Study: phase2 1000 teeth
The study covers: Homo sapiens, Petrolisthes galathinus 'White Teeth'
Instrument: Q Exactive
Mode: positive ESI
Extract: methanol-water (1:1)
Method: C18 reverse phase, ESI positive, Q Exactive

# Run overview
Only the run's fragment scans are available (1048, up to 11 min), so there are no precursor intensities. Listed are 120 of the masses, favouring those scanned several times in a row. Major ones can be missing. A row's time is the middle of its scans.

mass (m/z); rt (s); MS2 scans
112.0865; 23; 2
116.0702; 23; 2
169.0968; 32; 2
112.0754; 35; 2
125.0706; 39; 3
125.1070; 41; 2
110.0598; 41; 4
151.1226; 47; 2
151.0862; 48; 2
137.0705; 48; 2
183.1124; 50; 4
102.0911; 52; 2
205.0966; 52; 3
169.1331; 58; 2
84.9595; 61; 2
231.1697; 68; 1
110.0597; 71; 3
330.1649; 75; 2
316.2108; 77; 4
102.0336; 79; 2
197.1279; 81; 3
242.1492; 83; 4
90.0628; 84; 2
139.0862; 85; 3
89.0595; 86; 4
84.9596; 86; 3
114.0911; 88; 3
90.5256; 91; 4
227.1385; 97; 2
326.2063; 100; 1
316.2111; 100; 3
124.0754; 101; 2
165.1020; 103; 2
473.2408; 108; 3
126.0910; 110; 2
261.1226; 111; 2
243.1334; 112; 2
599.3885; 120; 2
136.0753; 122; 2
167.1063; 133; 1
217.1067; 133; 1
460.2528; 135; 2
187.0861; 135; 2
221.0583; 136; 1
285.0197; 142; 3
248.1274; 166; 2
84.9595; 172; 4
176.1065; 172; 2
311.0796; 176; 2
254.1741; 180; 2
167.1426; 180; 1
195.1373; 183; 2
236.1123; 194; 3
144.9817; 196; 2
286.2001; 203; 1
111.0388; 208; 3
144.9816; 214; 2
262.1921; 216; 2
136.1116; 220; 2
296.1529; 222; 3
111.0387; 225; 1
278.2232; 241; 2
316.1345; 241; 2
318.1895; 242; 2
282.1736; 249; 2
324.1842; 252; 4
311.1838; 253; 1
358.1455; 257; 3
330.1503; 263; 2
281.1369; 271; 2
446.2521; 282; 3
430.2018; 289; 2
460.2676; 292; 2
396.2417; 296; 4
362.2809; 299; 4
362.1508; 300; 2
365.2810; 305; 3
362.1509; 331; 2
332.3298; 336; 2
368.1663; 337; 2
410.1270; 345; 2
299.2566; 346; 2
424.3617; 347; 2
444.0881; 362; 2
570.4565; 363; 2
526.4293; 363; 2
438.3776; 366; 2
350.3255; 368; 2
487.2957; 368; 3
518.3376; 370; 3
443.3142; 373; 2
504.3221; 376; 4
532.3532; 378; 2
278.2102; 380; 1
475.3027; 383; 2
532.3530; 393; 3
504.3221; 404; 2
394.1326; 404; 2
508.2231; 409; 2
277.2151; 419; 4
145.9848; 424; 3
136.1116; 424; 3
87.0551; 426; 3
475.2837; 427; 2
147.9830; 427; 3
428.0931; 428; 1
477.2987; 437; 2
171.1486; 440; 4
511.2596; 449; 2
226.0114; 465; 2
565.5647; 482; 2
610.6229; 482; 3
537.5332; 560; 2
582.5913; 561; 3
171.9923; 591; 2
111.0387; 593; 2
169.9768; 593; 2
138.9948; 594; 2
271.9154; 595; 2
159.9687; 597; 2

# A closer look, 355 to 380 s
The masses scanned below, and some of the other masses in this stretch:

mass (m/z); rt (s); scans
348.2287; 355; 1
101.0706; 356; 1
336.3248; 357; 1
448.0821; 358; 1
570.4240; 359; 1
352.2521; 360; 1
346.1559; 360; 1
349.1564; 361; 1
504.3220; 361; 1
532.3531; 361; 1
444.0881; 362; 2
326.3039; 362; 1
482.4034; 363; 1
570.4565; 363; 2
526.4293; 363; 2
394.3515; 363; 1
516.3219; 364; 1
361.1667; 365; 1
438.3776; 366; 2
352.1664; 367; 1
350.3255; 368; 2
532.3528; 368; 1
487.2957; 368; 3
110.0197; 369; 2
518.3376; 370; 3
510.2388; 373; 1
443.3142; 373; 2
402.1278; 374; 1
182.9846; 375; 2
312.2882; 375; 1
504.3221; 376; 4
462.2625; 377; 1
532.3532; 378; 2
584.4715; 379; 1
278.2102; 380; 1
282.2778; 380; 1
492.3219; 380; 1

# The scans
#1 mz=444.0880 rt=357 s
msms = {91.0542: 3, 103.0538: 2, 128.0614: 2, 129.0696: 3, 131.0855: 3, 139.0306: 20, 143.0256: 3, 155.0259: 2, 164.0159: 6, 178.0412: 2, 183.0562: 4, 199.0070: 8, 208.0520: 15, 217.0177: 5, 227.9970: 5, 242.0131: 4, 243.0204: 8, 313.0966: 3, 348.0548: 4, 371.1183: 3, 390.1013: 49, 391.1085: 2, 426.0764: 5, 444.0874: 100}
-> Small ions: 131.0855 C10H11+, 129.0696 C10H9+, 91.0542 C7H7+.

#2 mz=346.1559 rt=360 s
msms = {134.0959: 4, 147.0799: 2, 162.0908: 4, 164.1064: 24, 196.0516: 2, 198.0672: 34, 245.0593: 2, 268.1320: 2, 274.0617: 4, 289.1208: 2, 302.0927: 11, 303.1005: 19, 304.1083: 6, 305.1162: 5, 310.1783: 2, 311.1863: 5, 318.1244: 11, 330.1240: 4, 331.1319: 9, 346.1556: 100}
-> Likely formula C20H24ClNO2 ([M+H]+, ion C20H25ClNO2+). Confidence 0.81.
Ranked candidates for C20H24ClNO2 [M+H]+:
  CC1=CC(=O)C(C(C)C)=CC1=Nc1cc(C(C)C)c(O)c(Cl)c1C (in silico), p=0.11
  something else, p=0.89

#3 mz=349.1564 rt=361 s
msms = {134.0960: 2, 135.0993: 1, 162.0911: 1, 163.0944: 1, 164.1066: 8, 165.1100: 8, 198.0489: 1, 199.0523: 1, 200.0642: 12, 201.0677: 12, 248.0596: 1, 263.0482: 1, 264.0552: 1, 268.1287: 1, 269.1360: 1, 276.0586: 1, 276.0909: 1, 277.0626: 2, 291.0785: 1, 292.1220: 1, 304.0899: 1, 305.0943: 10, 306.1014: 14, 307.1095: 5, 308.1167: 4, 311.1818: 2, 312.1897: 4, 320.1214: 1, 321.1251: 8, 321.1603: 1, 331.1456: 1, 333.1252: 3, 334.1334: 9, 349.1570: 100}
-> Ranked ion formulas (unconfirmed): C18H25N2O3S+, score 0.50. Neutral losses: C2H4 to 321.1251, C3H6 to 307.1095. Small ions: 164.1066 C10H14NO+, 134.0960 C9H12N+.

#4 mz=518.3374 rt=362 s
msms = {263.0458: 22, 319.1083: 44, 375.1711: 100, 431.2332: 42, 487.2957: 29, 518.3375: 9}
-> Ranked ion formulas (unconfirmed): C30H49NO4P+, score 0.39. Neutral losses: CH5N to 487.2957.

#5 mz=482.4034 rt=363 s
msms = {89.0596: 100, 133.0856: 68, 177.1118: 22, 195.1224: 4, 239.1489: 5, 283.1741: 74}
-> Likely formula C25H52O7 ([M+NH4]+, ion C25H56NO7+). Confidence 0.89.
Ranked candidates for C25H52O7 [M+NH4]+:
  CCCCCCCCCCCCCOCCOCCOCCOCCOCCOCCO, p=0.27
  CCCCCCCCCCCC(C)OCCOCCOCCOCCOCCOCCO (in silico), p=0.08
  something else, p=0.65

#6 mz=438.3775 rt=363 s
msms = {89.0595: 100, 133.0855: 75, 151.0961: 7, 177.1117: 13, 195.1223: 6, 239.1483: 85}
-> Likely formula C23H48O6 ([M+NH4]+, ion C23H52NO6+). Confidence 0.89.
Ranked candidates for C23H48O6 [M+NH4]+:
  2-[2-[2-[2-(2-tridecoxyethoxy)ethoxy]ethoxy]ethoxy]ethanol, CCCCCCCCCCCCCOCCOCCOCCOCCOCCO, p=0.20
  CCCCCCCCCCCC(C)OCCOCCOCCOCCOCCO (in silico), p=0.11
  something else, p=0.69

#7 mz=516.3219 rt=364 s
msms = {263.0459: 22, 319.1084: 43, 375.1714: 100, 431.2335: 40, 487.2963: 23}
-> Best ion formula, uncertain: C32H42N3O3+. This scan alone may not settle the call. Confidence 0.60.

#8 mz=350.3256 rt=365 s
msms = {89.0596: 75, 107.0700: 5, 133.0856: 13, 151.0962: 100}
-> [M+NH4]+ of C19H40O4; a weak lead is 2-[2-(2-tridecoxyethoxy)ethoxy]ethanol, CCCCCCCCCCCCCOCCOCCOCCO or something close to it. Confidence 0.50.

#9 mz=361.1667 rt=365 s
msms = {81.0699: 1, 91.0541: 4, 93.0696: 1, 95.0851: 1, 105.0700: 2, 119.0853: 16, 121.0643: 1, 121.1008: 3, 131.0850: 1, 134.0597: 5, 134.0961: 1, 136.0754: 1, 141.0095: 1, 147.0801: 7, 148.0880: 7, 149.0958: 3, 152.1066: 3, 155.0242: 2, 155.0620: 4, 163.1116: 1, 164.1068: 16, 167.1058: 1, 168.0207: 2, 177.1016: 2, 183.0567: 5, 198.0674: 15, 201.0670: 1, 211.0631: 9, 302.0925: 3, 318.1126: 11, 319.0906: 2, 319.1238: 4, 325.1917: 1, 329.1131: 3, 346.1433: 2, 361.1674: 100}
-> Likely formula C20H25ClN2O2 ([M+H]+, ion C20H26ClN2O2+). Confidence 0.98.
Ranked candidates for C20H25ClN2O2 [M+H]+:
  Cc1cc(O)c(C(C)C)cc1N=Nc1cc(C(C)C)c(O)c(Cl)c1C (in silico), p=0.10
  something else, p=0.90

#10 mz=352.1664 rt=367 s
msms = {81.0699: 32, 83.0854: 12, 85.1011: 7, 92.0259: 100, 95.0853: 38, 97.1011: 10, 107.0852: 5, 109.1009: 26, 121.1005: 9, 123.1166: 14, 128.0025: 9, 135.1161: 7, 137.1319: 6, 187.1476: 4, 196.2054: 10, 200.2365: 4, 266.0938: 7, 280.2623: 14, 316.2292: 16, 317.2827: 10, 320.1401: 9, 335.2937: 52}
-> Best ion formula, uncertain: C19H27ClNO3+. Confidence 0.52.
Ranked candidates for C19H26ClNO3 [M+H]+:
  Virantmycin, COCC1(CCC(C)=C(C)C)Nc2ccc(C(=O)O)cc2CC1Cl, p=0.32
  COCC(Cl)(CCC(C)=C(C)C)C1Cc2cc(C(=O)O)ccc2N1, p=0.13
  something else, p=0.55

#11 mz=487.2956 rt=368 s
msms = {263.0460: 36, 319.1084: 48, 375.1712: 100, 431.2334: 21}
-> [M+H]+ of C29H43O4P; best candidate, uncertain: CC(C)(C)c1cc2c(c(C(C)(C)C)c1)OP(=O)(O)Oc1c(cc(C(C)(C)C)cc1C(C)(C)C)C2. Confidence 0.54.
Ranked candidates for C29H43O4P [M+H]+:
  CC(C)(C)c1cc2c(c(C(C)(C)C)c1)OP(=O)(O)Oc1c(cc(C(C)(C)C)cc1C(C)(C)C)C2, p=0.54
  CC(C)(C)c1ccc2c(C(C)(C)C)c1Cc1c(C(C)(C)C)ccc(c1C(C)(C)C)OP(=O)(O)O2, p=0.04
  COP1(=O)Oc2c(cc(C(C)(C)C)cc2C(C)(C)C)-c2cc(C(C)(C)C)cc(C(C)(C)C)c2O1, p=0.04
  CC(C)(C)c1cc2c(c(C(C)(C)C)c1)Cc1c(cc(C(C)(C)C)cc1C(C)(C)C)OP(=O)(O)O2, p=0.04
  something else, p=0.34

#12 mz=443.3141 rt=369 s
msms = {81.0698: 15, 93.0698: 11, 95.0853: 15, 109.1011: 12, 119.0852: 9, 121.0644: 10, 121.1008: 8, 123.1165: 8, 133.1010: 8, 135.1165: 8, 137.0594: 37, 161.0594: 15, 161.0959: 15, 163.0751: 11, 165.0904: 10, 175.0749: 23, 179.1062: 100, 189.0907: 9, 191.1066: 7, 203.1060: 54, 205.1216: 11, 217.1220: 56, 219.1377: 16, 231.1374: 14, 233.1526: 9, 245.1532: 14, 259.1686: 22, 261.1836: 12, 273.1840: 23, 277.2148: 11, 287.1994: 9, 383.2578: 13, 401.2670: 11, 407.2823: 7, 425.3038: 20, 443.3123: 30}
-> The ion is C28H43O4+. Confidence 0.99.

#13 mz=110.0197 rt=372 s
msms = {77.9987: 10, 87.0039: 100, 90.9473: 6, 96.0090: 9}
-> Reads as inorganic or metal-containing ion. This scan alone may not settle the call. Confidence 0.90.

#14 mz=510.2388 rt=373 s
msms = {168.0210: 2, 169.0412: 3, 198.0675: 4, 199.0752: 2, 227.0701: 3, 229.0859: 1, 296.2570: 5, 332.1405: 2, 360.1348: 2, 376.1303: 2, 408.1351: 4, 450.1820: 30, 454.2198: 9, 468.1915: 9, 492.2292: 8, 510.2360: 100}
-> Best ion formula, uncertain: C29H37NO5P+. Confidence 0.53.

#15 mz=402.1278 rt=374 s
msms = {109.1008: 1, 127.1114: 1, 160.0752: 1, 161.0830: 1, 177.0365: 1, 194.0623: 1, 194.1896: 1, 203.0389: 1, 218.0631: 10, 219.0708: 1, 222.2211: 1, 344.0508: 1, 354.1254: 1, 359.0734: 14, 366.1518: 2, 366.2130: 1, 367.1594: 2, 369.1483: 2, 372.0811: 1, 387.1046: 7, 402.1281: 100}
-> Ranked ion formulas (unconfirmed): C22H25ClNO2S+, score 0.10. Neutral losses: HCl to 366.1518. Small ions: 127.1114 C8H15O+.

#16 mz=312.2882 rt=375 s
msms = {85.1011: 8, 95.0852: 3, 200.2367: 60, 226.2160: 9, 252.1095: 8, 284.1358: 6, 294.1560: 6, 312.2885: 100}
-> The ion is C19H38NO2+. Confidence 0.98.

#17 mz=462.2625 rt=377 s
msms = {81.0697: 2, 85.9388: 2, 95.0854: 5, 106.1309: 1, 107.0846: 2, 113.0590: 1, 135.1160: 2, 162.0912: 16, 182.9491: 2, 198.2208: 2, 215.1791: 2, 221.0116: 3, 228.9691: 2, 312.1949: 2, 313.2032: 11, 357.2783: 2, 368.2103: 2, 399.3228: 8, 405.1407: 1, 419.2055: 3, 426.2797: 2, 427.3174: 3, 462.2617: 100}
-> Small ions: 135.1160 C10H15+, 107.0846 C8H11+, 95.0854 C7H11+, 81.0697 C6H9+.

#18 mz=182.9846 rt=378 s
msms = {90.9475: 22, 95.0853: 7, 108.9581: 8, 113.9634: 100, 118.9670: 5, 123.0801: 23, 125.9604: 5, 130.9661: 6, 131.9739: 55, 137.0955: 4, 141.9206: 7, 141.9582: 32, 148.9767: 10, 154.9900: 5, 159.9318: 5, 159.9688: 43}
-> Reads as inorganic or metal-containing ion. Confidence 0.80.

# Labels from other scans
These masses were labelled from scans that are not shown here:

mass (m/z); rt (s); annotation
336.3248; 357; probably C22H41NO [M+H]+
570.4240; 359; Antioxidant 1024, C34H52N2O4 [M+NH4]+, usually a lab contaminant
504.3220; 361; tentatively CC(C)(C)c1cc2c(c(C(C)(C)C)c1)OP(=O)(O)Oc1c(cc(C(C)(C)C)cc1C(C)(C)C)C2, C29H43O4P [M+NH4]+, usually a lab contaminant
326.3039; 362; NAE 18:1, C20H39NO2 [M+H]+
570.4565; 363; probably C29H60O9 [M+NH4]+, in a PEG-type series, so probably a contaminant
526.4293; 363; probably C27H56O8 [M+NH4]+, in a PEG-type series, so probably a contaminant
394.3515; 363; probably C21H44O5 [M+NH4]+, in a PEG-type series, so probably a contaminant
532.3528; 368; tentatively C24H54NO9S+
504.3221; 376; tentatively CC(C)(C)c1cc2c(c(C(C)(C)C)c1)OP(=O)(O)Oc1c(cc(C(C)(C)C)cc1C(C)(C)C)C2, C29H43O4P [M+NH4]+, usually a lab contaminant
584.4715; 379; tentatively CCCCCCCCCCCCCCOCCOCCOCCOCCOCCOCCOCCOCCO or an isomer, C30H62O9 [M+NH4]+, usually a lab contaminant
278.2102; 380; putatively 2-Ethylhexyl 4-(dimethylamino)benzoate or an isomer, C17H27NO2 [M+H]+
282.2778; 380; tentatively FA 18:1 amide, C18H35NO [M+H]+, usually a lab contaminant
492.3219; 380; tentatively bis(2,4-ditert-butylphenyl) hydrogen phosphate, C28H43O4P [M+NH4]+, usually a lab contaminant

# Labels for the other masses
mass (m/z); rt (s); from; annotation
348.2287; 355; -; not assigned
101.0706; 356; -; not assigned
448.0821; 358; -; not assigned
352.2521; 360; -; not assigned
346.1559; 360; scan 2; probably C20H24ClNO2 [M+H]+
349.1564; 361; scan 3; not assigned
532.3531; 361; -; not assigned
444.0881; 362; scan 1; not assigned
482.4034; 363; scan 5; probably C25H52O7 [M+NH4]+, in a PEG-type series, so probably a contaminant
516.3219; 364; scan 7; tentatively C32H42N3O3+
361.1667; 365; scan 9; probably C20H25ClN2O2 [M+H]+
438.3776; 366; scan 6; probably C23H48O6 [M+NH4]+, in a PEG-type series, so probably a contaminant
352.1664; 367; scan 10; tentatively C19H27ClNO3+
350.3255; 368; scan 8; tentatively 2-[2-(2-tridecoxyethoxy)ethoxy]ethanol or an isomer, C19H40O4 [M+NH4]+, usually a lab contaminant
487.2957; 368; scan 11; tentatively CC(C)(C)c1cc2c(c(C(C)(C)C)c1)OP(=O)(O)Oc1c(cc(C(C)(C)C)cc1C(C)(C)C)C2, C29H43O4P [M+H]+, usually a lab contaminant
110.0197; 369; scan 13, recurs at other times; probably an inorganic or metal-containing ion (perhaps background, or a peak's tail)
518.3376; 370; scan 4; not assigned
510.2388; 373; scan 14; tentatively C29H37NO5P+
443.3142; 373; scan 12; C28H43O4+
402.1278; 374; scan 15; not assigned
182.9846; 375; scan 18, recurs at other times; probably an inorganic or metal-containing ion (perhaps background, or a peak's tail)
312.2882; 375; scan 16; C19H38NO2+
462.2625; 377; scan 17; not assigned
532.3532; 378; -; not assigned